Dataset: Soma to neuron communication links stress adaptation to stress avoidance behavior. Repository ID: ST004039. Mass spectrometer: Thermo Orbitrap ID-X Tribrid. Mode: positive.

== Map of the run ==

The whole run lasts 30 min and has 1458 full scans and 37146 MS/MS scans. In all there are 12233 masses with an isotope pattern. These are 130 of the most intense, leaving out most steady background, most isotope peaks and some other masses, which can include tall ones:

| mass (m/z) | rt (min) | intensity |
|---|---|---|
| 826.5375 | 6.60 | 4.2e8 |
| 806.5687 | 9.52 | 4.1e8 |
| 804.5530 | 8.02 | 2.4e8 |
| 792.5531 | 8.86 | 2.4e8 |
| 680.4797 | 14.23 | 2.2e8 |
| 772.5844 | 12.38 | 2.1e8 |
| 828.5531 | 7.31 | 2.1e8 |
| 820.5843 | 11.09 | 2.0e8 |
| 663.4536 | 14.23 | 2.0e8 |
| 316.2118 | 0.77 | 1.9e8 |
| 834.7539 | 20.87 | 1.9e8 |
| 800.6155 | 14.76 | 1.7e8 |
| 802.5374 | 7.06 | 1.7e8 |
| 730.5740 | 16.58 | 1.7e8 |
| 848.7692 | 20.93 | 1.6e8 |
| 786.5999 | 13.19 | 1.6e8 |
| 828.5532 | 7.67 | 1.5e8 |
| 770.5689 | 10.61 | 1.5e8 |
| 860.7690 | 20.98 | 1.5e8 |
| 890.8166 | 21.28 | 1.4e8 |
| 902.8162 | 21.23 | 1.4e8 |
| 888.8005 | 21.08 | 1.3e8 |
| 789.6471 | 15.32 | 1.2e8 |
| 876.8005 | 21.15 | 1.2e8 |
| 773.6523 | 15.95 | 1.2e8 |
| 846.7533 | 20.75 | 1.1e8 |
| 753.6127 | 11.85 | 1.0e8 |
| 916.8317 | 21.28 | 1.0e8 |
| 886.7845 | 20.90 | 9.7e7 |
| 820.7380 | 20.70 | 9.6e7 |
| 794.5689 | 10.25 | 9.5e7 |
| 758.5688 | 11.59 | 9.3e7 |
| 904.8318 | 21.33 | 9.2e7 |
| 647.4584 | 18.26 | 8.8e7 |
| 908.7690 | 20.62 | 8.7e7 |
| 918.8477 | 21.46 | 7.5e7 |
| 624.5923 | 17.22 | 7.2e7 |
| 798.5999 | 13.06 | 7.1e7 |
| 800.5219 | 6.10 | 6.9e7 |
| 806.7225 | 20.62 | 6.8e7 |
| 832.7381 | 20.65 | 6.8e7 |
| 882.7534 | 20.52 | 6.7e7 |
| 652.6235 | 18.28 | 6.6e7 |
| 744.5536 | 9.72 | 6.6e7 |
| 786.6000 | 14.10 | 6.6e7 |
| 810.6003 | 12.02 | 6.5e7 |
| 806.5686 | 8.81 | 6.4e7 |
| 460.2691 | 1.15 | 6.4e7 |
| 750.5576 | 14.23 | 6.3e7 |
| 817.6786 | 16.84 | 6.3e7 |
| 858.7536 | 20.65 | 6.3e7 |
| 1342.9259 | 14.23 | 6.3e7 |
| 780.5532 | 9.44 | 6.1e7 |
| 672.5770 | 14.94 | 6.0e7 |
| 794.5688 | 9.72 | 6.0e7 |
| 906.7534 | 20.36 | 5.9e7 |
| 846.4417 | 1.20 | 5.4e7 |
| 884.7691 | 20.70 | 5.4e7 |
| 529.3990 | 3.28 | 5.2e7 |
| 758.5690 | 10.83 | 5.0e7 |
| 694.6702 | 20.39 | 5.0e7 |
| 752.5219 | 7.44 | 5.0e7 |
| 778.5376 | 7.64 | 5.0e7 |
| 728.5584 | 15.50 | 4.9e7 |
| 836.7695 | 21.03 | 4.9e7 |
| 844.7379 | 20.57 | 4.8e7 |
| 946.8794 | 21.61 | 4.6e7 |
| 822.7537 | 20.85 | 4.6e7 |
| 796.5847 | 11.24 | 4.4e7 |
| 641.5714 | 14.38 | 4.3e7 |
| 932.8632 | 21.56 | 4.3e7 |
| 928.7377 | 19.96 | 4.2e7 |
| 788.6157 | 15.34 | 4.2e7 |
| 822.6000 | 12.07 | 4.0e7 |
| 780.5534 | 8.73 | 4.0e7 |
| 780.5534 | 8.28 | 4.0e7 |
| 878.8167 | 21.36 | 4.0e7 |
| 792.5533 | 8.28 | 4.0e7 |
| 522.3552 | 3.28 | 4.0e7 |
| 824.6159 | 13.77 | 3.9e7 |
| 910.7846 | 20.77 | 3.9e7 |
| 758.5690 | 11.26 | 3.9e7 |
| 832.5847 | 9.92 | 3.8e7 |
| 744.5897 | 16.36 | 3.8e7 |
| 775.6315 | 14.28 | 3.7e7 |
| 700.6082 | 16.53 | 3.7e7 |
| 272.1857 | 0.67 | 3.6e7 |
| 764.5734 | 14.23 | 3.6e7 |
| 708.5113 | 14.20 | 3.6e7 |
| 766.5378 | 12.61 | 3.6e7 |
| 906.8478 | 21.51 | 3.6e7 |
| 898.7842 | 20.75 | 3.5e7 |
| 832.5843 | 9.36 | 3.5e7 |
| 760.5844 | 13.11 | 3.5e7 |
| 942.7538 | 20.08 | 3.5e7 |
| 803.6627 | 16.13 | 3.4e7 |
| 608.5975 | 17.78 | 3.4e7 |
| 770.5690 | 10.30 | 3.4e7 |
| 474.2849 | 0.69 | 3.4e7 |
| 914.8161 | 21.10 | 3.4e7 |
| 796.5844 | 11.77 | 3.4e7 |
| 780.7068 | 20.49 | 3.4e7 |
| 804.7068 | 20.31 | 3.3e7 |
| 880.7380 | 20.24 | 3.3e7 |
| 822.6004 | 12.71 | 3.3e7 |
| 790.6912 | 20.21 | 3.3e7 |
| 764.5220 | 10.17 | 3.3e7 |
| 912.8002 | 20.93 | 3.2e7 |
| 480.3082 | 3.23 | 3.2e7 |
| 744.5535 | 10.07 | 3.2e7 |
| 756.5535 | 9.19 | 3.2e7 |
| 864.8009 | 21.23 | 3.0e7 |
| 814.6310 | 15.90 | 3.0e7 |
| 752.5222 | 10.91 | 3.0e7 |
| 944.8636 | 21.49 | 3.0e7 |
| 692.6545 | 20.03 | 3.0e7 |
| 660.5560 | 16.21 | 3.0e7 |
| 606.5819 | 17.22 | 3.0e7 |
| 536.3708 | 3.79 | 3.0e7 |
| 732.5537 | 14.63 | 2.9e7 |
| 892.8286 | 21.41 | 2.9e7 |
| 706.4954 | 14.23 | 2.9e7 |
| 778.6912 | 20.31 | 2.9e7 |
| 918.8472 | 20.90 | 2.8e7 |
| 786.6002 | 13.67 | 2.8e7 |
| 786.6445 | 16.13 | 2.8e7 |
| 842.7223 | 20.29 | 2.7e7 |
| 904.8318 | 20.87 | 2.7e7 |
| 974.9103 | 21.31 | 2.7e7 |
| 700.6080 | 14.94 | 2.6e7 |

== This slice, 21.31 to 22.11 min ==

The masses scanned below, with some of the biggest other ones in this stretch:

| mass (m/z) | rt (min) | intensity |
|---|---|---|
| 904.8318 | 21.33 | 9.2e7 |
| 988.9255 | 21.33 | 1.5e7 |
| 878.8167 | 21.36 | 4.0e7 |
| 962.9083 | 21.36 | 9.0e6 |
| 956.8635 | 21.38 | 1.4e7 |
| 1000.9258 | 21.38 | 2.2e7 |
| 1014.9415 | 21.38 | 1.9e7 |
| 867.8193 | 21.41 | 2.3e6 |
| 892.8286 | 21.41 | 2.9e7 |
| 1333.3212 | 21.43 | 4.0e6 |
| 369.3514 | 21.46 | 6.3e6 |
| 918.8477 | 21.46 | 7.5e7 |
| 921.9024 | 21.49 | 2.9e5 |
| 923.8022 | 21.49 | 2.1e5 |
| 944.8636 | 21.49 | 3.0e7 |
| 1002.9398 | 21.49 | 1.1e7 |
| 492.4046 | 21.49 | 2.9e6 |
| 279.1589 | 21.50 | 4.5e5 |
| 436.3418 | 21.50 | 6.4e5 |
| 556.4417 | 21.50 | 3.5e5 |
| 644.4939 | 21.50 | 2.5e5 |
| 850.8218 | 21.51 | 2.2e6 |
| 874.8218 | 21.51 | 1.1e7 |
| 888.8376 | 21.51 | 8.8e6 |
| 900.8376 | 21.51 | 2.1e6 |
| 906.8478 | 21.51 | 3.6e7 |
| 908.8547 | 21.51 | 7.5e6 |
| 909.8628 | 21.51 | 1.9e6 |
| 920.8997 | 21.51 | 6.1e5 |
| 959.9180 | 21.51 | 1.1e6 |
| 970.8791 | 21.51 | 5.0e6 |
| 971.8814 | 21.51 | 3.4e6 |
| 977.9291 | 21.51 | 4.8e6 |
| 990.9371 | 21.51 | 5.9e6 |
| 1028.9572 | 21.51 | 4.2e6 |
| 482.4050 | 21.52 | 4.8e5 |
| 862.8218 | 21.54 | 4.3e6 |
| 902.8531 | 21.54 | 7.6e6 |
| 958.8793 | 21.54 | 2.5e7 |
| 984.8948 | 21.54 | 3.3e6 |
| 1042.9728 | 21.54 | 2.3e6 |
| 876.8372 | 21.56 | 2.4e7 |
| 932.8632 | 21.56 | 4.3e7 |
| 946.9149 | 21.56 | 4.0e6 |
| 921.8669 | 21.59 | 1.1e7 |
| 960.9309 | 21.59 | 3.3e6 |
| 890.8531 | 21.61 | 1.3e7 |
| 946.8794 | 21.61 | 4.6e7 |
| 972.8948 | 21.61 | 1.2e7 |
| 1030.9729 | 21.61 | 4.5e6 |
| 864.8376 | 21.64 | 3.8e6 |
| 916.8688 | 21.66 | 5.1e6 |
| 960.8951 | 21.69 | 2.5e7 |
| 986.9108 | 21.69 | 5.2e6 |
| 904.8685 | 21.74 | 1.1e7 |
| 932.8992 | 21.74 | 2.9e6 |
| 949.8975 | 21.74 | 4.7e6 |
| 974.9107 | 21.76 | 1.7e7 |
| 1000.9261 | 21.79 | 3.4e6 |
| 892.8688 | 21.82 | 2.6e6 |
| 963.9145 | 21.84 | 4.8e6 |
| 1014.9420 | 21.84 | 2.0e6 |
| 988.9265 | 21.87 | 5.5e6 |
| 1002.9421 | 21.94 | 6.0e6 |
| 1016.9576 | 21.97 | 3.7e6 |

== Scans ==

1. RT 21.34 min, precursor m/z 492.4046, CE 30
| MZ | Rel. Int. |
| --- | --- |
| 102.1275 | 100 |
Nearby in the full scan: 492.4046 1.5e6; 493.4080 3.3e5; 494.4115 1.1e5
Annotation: Best ion formula, uncertain: C30H54NO4+.
Peak assignments:
102.1275: C6H16N+

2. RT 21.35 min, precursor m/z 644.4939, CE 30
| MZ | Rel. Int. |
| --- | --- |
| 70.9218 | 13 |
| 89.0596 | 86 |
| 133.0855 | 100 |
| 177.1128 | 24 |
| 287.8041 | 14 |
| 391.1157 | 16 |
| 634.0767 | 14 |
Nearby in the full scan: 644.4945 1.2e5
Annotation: Ion C32H70NO11+, likely [M+NH4]+ of C32H66O11; structure open. Class: Organooxygen compounds. A better scan would help confirm this.
Structure candidates for C32H66O11 [M+NH4]+, most likely first:
CCCCCCCCCCCCOCCOCCOCCOCCOCCOCCOCCOCCOCCOCCO: 0.42
CCCCCCOCCOCCOCCOCCOCCOCCOCCOCCOCCOCCOCCCCCC: 0.09
CCCCCCCOCCOCCOCCOCCOCCOCCOCCOCCOCCOCCOCCCCC: 0.03
other: 0.46
Peak assignments:
89.0596: C4H9O2+
133.0855: C6H13O3+

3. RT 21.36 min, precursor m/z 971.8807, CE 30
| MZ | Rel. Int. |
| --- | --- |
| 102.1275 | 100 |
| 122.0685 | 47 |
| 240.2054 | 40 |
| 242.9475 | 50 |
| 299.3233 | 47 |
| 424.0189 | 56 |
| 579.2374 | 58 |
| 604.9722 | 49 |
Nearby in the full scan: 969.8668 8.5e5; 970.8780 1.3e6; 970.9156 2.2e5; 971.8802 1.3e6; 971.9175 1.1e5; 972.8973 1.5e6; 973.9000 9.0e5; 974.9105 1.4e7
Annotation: Best ion formula, uncertain: C62H116NO6+. The selected precursor is its M+1 isotope peak.

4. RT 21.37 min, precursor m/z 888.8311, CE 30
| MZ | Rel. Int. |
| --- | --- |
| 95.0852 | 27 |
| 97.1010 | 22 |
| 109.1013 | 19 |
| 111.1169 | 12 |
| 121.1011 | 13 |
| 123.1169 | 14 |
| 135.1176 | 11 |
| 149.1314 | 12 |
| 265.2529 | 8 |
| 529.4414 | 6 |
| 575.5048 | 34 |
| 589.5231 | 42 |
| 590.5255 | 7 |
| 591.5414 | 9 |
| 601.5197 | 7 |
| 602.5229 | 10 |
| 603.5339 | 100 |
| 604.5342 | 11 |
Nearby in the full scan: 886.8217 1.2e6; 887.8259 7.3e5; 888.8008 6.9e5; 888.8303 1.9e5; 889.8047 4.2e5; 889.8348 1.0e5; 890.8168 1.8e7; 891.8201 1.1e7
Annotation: By mass alone: 123.1169 C9H15+, 121.1011 C9H13+, 111.1169 C8H15+, 109.1013 C8H13+, 97.1010 C7H13+, 95.0852 C7H11+. The spectrum may be mixed.

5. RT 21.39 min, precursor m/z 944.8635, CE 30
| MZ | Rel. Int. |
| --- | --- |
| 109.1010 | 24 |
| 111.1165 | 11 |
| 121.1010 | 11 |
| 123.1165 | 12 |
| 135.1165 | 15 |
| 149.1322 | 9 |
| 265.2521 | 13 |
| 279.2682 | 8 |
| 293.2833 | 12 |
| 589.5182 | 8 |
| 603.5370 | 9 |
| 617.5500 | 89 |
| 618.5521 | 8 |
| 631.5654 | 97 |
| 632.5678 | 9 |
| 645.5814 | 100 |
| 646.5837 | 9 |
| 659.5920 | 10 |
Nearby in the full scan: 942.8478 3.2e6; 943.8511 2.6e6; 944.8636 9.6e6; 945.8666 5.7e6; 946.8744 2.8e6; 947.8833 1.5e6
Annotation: [M+NH4]+ of TG 57:3, C60H110O6 (rule-based lipid annotation). Sum composition; the individual chains are not resolved.
Peak assignments:
109.1010: C8H13+
111.1165: C8H15+
121.1010: C9H13+
123.1165: C9H15+
135.1165: C10H15+
149.1322: C11H17+
265.2521: C18H33O+
279.2682: C19H35O+
293.2833: C20H37O+
589.5182: C38H69O4+
617.5500: C40H73O4+
631.5654: C41H75O4+
645.5814: C42H77O4+

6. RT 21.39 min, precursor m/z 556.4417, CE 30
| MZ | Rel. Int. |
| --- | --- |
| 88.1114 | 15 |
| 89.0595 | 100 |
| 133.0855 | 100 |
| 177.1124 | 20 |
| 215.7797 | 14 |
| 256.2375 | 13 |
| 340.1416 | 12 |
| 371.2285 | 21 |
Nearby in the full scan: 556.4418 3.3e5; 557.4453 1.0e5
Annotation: Likely Octaethylene glycol monododecyl ether, CCCCCCCCCCCCOCCOCCOCCOCCOCCOCCOCCOCCO or a close isomer (C28H58O9, [M+NH4]+).
Peak assignments:
89.0595: C4H9O2+
133.0855: C6H13O3+
177.1124: C8H17O4+

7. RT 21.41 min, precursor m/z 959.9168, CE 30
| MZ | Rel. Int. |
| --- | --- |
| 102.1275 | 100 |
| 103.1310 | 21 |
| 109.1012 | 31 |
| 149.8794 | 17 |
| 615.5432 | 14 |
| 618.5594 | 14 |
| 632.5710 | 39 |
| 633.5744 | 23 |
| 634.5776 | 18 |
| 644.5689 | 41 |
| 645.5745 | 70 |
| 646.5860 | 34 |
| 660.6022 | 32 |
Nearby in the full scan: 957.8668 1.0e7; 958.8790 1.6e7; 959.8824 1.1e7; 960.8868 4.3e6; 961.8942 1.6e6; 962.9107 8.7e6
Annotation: By mass alone: 109.1012 C8H13+, 102.1275 C6H16N+. The spectrum may be mixed.

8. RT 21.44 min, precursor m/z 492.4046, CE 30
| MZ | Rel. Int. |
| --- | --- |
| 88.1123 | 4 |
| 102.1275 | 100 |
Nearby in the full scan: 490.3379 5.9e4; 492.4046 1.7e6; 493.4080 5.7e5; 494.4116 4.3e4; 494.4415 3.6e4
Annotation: Best ion formula, uncertain: C30H54NO4+.
Peak assignments:
88.1123: C5H14N+
102.1275: C6H16N+

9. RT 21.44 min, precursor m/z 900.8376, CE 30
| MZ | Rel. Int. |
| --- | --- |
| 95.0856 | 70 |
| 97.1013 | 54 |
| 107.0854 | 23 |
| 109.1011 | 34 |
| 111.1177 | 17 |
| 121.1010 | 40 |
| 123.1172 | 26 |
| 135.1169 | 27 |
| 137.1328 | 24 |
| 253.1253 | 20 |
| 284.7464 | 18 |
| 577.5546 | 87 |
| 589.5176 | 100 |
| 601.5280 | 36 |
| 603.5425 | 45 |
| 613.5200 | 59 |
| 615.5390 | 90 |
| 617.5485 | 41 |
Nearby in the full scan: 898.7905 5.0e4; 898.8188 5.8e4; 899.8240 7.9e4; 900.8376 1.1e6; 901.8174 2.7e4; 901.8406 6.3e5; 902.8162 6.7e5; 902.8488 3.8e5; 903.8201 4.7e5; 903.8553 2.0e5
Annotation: Ion C58H110NO5+, likely [M+NH4]+ of C58H106O5; structure open. Class: Glycerolipids.
Peak assignments:
95.0856: C7H11+
97.1013: C7H13+
107.0854: C8H11+
109.1011: C8H13+
121.1010: C9H13+
123.1172: C9H15+
135.1169: C10H15+
137.1328: C10H17+
577.5546: C38H73O3+
589.5176: C38H69O4+
617.5485: C40H73O4+

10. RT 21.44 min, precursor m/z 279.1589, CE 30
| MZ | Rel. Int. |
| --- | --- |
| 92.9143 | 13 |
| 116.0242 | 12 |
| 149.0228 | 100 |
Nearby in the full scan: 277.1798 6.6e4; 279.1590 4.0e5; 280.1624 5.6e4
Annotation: Ion C16H23O4+, likely [M+H]+ of C16H22O4; structure open. Class: Benzene and substituted derivatives.
Structure candidates for C16H22O4 [M+H]+, most likely first:
Dibutyl phthalate, CCCCOC(=O)c1ccccc1C(=O)OCCCC: 0.26
Octyl hydrogen phthalate, CCCCCCCCOC(=O)c1ccccc1C(=O)O: 0.05
Diisobutyl phthalate, CC(C)COC(=O)c1ccccc1C(=O)OCC(C)C: 0.04
MEHP, CCCCC(CC)COC(=O)c1ccccc1C(=O)O: 0.03
other: 0.62
Peak assignments:
149.0228: C8H5O3+

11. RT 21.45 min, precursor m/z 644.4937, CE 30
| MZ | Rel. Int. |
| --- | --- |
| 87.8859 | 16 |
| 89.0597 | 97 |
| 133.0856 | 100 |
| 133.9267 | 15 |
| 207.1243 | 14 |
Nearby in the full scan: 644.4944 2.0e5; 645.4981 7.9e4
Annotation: Tentatively CCCCCCCCCCCCOCCOCCOCCOCCOCCOCCOCCOCCOCCOCCO or a related isomer (C32H66O11, [M+NH4]+). Class: Organooxygen compounds.
Peak assignments:
89.0597: C4H9O2+
133.0856: C6H13O3+
207.1243: C12H17NO2+•

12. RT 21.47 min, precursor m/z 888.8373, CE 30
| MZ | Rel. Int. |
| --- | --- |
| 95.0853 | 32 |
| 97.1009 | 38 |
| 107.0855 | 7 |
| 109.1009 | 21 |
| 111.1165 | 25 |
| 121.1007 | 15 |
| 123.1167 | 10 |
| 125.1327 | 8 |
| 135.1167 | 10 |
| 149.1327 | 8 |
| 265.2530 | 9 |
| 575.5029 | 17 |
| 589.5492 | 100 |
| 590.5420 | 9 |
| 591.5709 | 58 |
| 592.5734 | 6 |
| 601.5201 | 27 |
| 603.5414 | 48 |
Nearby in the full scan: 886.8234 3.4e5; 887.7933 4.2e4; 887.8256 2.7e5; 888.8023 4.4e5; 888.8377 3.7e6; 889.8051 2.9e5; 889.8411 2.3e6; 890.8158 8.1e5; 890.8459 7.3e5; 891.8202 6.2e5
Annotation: The ion is C57H110NO5+. Class: Glycerolipids.
Peak assignments:
95.0853: C7H11+
97.1009: C7H13+
107.0855: C8H11+
109.1009: C8H13+
111.1165: C8H15+
121.1007: C9H13+
123.1167: C9H15+
125.1327: C9H17+
135.1167: C10H15+
149.1327: C11H17+
265.2530: C18H33O+
575.5029: C37H67O4+
591.5709: C39H75O3+

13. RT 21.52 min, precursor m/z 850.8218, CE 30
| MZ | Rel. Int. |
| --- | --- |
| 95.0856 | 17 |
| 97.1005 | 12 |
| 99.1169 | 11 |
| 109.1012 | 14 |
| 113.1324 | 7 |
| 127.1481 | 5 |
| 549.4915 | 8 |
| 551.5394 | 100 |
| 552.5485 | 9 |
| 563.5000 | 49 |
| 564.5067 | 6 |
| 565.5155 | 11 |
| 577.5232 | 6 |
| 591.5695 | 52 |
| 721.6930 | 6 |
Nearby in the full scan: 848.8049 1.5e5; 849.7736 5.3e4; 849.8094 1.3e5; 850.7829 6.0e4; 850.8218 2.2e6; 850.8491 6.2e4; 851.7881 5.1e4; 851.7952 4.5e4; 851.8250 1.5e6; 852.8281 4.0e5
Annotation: Best ion formula, uncertain: C54H108NO5+.
Peak assignments:
95.0856: C7H11+
97.1005: C7H13+
99.1169: C7H15+
109.1012: C8H13+
113.1324: C8H17+
127.1481: C9H19+
551.5394: C36H71O3+
591.5695: C39H75O3+

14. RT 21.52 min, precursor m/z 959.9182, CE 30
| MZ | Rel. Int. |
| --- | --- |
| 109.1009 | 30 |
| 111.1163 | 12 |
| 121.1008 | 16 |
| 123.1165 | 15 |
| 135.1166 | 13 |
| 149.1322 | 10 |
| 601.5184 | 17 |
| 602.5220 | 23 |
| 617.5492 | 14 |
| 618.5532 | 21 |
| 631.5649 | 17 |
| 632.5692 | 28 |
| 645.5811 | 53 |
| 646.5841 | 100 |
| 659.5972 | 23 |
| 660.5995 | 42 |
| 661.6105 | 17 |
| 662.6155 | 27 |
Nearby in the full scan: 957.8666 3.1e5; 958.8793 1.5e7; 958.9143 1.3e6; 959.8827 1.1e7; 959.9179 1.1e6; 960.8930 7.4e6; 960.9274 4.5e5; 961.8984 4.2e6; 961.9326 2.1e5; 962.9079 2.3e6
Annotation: By mass alone: 149.1322 C11H17+, 135.1166 C10H15+, 123.1165 C9H15+, 121.1008 C9H13+, 111.1163 C8H15+, 109.1009 C8H13+. The spectrum may be mixed.

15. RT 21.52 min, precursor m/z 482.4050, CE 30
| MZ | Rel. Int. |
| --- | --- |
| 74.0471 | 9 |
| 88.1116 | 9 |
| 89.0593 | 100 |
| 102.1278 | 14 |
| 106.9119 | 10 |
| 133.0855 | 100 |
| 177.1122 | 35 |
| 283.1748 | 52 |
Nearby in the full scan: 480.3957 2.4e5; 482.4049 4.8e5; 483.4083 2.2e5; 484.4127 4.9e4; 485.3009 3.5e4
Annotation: Ion C25H56NO7+, likely [M+NH4]+ of C25H52O7; structure open. Class: Organooxygen compounds.
Structure candidates for C25H52O7 [M+NH4]+, most likely first:
CCCCCCCCCCCCCOCCOCCOCCOCCOCCOCCO: 0.28
CCCCCCCCCCCC(C)OCCOCCOCCOCCOCCOCCO (in silico): 0.06
other: 0.66
Peak assignments:
283.1748: C12H27O7+

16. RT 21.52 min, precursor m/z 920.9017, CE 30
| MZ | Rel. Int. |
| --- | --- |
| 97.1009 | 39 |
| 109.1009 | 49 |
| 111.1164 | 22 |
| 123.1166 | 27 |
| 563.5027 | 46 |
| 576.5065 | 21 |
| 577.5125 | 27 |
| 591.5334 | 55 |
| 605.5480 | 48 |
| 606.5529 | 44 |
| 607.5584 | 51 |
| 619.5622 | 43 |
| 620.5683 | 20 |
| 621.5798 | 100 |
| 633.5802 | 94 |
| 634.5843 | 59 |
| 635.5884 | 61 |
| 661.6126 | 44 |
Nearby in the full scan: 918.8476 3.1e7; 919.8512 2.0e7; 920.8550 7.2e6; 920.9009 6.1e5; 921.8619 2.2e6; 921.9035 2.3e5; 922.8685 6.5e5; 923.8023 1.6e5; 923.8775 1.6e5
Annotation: By mass alone: 123.1166 C9H15+, 111.1164 C8H15+, 109.1009 C8H13+, 97.1009 C7H13+. The spectrum may be mixed.

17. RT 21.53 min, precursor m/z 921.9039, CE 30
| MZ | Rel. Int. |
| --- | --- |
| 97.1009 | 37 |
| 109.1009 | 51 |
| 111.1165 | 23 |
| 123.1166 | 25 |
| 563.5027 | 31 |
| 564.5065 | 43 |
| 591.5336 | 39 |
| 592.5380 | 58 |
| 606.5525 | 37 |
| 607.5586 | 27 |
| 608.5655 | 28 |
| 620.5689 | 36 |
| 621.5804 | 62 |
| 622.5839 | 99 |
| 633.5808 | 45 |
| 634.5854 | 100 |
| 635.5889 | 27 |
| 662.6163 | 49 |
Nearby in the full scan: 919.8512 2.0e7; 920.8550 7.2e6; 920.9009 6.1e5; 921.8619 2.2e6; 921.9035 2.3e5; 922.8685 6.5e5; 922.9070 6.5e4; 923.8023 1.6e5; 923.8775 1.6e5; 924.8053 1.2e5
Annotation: By mass alone: 123.1166 C9H15+, 111.1165 C8H15+, 109.1009 C8H13+, 97.1009 C7H13+. The spectrum may be mixed.

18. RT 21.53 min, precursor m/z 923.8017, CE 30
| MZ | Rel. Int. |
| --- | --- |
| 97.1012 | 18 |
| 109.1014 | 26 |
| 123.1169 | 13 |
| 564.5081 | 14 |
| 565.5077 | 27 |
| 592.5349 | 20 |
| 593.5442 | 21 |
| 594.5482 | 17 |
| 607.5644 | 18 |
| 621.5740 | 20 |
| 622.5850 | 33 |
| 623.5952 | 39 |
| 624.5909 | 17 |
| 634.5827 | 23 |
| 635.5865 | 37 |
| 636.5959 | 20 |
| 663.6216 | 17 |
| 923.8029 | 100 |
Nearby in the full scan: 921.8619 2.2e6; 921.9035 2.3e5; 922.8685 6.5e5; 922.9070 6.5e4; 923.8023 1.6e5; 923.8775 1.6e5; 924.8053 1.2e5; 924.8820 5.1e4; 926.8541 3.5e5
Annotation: Best ion formula, uncertain: C58H108NaO6+. Another ion of the same compound would help confirm this.

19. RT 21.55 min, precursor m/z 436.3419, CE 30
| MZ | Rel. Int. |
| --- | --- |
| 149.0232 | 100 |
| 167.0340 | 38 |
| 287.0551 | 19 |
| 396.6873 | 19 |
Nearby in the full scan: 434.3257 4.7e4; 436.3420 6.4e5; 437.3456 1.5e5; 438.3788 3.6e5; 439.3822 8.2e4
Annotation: The ion is C26H46NO4+. Class: Benzene and substituted derivatives.
Structure candidates for C26H42O4 [M+NH4]+, most likely first:
Dinonyl phthalate, CCCCCCCCCOC(=O)c1ccccc1C(=O)OCCCCCCCCC: 0.17
2-octadecoxycarbonylbenzoic acid, CCCCCCCCCCCCCCCCCCOC(=O)c1ccccc1C(=O)O: 0.05
Octyl decyl phthalate, CCCCCCCCCCOC(=O)c1ccccc1C(=O)OCCCCCCCC: 0.04
bis(2-ethylheptyl) benzene-1,2-dicarboxylate, CCCCCC(CC)COC(=O)c1ccccc1C(=O)OCC(CC)CCCCC: 0.04
other: 0.70
Peak assignments:
149.0232: C8H5O3+
167.0340: C8H7O4+

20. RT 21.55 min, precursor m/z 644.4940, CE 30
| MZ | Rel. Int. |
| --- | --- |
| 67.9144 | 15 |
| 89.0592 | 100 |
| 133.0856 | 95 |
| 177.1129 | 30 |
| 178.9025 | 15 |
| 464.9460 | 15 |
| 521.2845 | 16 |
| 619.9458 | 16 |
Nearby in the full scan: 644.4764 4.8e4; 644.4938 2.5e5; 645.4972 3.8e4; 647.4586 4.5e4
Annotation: Ion C32H70NO11+, likely [M+NH4]+ of C32H66O11; structure open. A better scan would help confirm this.
Structure candidates for C32H66O11 [M+NH4]+, most likely first:
CCCCCCCCCCCCOCCOCCOCCOCCOCCOCCOCCOCCOCCOCCO: 0.42
CCCCCCOCCOCCOCCOCCOCCOCCOCCOCCOCCOCCOCCCCCC: 0.07
other: 0.51
Peak assignments:
89.0592: C4H9O2+
133.0856: C6H13O3+

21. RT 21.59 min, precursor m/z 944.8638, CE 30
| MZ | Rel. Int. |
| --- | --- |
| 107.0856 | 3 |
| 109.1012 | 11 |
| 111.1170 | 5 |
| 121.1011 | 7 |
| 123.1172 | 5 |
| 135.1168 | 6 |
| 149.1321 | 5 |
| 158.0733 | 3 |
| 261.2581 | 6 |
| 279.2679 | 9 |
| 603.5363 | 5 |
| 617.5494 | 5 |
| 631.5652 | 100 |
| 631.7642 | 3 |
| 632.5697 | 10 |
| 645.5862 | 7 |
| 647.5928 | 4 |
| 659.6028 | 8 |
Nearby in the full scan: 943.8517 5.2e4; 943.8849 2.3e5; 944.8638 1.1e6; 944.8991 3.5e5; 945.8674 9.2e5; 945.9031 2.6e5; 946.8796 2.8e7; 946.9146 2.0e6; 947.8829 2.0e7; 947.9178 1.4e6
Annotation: triacylglycerol; TG 57:3; C60H110O6; [M+NH4]+.
Peak assignments:
109.1012: C8H13+
111.1170: C8H15+
121.1011: C9H13+
123.1172: C9H15+
135.1168: C10H15+
149.1321: C11H17+
279.2679: C19H35O+
617.5494: C40H73O4+
631.5652: C41H75O4+

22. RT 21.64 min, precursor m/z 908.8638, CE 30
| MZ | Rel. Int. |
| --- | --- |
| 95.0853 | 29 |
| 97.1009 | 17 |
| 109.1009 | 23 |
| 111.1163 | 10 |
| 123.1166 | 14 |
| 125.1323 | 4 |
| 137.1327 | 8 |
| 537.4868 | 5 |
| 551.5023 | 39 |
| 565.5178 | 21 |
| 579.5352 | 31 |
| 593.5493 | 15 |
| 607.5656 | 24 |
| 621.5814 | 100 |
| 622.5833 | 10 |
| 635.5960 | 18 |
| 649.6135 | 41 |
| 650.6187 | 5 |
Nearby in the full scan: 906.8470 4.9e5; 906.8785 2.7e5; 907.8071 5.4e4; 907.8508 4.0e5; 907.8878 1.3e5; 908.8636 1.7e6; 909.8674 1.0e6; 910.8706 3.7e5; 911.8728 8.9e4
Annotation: Lipid: TG 54:0 (C57H110O6, [M+NH4]+). Sum composition; the individual chains are not resolved.
Peak assignments:
95.0853: C7H11+
97.1009: C7H13+
109.1009: C8H13+
111.1163: C8H15+
123.1166: C9H15+
125.1323: C9H17+
137.1327: C10H17+
537.4868: C34H65O4+
551.5023: C35H67O4+
565.5178: C36H69O4+
579.5352: C37H71O4+
593.5493: C38H73O4+
607.5656: C39H75O4+
621.5814: C40H77O4+
635.5960: C41H79O4+
649.6135: C42H81O4+

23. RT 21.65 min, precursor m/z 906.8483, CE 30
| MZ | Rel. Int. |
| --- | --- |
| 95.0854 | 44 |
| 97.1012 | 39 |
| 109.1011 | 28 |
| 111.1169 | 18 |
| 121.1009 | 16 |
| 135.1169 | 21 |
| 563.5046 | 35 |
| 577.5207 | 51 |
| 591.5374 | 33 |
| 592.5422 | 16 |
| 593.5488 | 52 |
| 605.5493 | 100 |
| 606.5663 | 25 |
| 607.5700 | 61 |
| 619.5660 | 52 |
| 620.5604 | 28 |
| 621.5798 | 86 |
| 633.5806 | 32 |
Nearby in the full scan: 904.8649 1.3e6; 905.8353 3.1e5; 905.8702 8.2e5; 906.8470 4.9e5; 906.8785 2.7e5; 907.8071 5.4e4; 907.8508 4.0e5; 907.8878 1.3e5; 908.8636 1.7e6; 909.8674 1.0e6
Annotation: The ion is C57H112NO6+.
Peak assignments:
95.0854: C7H11+
97.1012: C7H13+
109.1011: C8H13+
111.1169: C8H15+
121.1009: C9H13+
135.1169: C10H15+
593.5488: C38H73O4+
605.5493: C39H73O4+
619.5660: C40H75O4+
620.5604: C39H74NO4+
621.5798: C40H77O4+
633.5806: C41H77O4+

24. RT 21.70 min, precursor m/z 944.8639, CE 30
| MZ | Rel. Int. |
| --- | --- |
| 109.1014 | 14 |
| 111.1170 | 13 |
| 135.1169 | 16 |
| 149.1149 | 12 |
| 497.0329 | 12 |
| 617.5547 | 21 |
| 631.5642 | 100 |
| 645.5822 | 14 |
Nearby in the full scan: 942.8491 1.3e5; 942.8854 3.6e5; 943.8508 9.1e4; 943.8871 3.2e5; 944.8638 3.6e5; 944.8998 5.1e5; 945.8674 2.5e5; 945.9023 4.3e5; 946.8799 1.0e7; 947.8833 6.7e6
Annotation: Ion C60H114NO6+, likely [M+NH4]+ of C60H110O6; structure open. Class: Glycerolipids.
Peak assignments:
109.1014: C8H13+
111.1170: C8H15+
135.1169: C10H15+
631.5642: C41H75O4+
645.5822: C42H77O4+

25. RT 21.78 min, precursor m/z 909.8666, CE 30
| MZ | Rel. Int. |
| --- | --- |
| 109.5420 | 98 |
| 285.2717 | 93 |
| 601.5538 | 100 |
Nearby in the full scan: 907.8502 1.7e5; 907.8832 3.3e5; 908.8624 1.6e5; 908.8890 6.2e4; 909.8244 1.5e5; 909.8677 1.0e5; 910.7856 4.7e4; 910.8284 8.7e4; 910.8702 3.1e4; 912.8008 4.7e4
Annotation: The ion is C57H114NO6+. The selected precursor is its M+1 isotope peak. The spectrum may be mixed.

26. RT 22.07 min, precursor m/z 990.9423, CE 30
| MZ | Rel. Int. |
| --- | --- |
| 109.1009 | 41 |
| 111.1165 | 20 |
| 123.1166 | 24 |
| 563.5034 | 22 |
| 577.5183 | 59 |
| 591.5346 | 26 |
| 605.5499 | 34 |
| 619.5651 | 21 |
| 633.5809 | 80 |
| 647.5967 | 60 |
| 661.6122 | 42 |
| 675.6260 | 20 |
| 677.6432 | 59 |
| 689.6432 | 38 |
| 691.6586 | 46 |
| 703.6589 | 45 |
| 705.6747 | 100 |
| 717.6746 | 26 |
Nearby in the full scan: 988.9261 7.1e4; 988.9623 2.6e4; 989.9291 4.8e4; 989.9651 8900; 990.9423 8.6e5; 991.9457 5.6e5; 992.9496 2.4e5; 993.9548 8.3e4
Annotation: Level 3: TG 60:1 | C63H120O6 | [M+NH4]+. Sum composition; the individual chains are not resolved.
Peak assignments:
109.1009: C8H13+
111.1165: C8H15+
123.1166: C9H15+
563.5034: C36H67O4+
577.5183: C37H69O4+
591.5346: C38H71O4+
605.5499: C39H73O4+
619.5651: C40H75O4+
633.5809: C41H77O4+
647.5967: C42H79O4+
661.6122: C43H81O4+
675.6260: C44H83O4+
677.6432: C44H85O4+
689.6432: C45H85O4+
691.6586: C45H87O4+
703.6589: C46H87O4+
705.6747: C46H89O4+
717.6746: C47H89O4+

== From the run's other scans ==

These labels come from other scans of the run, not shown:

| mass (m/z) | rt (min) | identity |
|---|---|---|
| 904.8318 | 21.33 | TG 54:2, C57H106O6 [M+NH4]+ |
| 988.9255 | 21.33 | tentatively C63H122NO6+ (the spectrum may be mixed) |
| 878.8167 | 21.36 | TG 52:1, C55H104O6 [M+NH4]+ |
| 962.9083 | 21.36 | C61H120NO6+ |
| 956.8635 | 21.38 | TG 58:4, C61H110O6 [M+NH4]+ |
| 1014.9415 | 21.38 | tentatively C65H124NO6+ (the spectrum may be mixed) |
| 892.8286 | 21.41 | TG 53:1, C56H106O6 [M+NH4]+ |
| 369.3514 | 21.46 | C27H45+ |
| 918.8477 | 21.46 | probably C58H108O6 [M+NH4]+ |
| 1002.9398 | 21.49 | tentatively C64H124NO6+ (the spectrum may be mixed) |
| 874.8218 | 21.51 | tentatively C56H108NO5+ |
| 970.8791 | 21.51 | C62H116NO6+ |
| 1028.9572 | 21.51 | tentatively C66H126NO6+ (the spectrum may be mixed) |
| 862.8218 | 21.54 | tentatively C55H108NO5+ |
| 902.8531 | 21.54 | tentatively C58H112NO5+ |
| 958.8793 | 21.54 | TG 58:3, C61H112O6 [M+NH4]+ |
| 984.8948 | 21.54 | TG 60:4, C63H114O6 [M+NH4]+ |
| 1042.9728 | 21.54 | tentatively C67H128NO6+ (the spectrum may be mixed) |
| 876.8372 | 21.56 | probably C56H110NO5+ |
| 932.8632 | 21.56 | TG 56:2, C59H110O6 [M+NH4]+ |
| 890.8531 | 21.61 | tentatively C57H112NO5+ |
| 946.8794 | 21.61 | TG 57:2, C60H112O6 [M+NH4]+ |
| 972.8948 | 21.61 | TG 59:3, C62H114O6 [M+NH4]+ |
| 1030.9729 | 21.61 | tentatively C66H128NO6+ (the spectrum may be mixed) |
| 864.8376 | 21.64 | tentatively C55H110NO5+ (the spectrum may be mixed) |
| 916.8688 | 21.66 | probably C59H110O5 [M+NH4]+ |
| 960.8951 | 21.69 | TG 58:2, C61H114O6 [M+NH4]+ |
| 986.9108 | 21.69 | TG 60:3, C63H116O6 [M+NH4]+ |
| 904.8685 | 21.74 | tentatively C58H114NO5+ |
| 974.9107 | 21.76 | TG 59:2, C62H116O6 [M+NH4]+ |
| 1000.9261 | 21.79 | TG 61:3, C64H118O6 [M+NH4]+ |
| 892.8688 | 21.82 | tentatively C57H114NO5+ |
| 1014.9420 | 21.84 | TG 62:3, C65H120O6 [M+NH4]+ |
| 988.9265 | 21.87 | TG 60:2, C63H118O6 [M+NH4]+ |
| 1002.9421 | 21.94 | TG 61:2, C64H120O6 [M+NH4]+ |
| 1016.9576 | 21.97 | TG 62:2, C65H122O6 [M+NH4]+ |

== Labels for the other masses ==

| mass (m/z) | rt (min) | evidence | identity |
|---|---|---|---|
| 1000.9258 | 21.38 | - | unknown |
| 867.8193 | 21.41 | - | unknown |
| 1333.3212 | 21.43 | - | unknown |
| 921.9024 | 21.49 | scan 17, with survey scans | probably an isotope peak of 920.8997 |
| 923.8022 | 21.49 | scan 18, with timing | probably [M+Na]+ of the molecule that gives 918.8477 (C58H108O6) |
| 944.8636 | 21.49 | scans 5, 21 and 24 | TG 57:3, C60H110O6 [M+NH4]+ |
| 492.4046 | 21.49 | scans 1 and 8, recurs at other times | tentatively C30H54NO4+ (perhaps background, or a peak's tail) |
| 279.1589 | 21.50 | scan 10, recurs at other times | probably C16H22O4 [M+H]+ (perhaps background, or a peak's tail) |
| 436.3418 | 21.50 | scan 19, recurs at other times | C26H46NO4+ (perhaps background, or a peak's tail) |
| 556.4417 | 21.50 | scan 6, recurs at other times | likely Octaethylene glycol monododecyl ether or an isomer, C28H58O9 [M+NH4]+, usually a lab contaminant (perhaps background, or a peak's tail) |
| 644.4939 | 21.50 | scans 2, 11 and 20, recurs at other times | tentatively CCCCCCCCCCCCOCCOCCOCCOCCOCCOCCOCCOCCOCCOCCO or an isomer, C32H66O11 [M+NH4]+, usually a lab contaminant (perhaps background, or a peak's tail) |
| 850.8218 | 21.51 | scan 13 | tentatively C54H108NO5+ |
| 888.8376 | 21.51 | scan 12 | C57H110NO5+ |
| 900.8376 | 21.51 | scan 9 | probably C58H106O5 [M+NH4]+ |
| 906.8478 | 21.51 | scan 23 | C57H112NO6+ |
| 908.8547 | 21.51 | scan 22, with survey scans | probably an isotope peak of 906.8478, and not the ion that its scan alone suggests |
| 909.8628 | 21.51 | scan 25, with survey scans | probably an isotope peak of 906.8478 |
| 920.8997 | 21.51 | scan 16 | unknown |
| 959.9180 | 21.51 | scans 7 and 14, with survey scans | probably an isotope peak of 958.9145 |
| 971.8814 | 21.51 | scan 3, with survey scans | probably an isotope peak of 970.8791 |
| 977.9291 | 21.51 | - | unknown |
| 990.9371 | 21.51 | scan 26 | TG 60:1, C63H120O6 [M+NH4]+ |
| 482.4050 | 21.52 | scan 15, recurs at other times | probably C25H52O7 [M+NH4]+ (perhaps background, or a peak's tail) |
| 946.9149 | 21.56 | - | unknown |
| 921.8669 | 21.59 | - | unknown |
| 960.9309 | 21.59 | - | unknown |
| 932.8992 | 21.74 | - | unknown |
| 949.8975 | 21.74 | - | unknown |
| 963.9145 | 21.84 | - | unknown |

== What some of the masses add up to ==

- At 21.46 min, 2 masses probably come from one molecule, C58H108O6: 918.8477 [M+NH4]+ and 923.8022 [M+Na]+.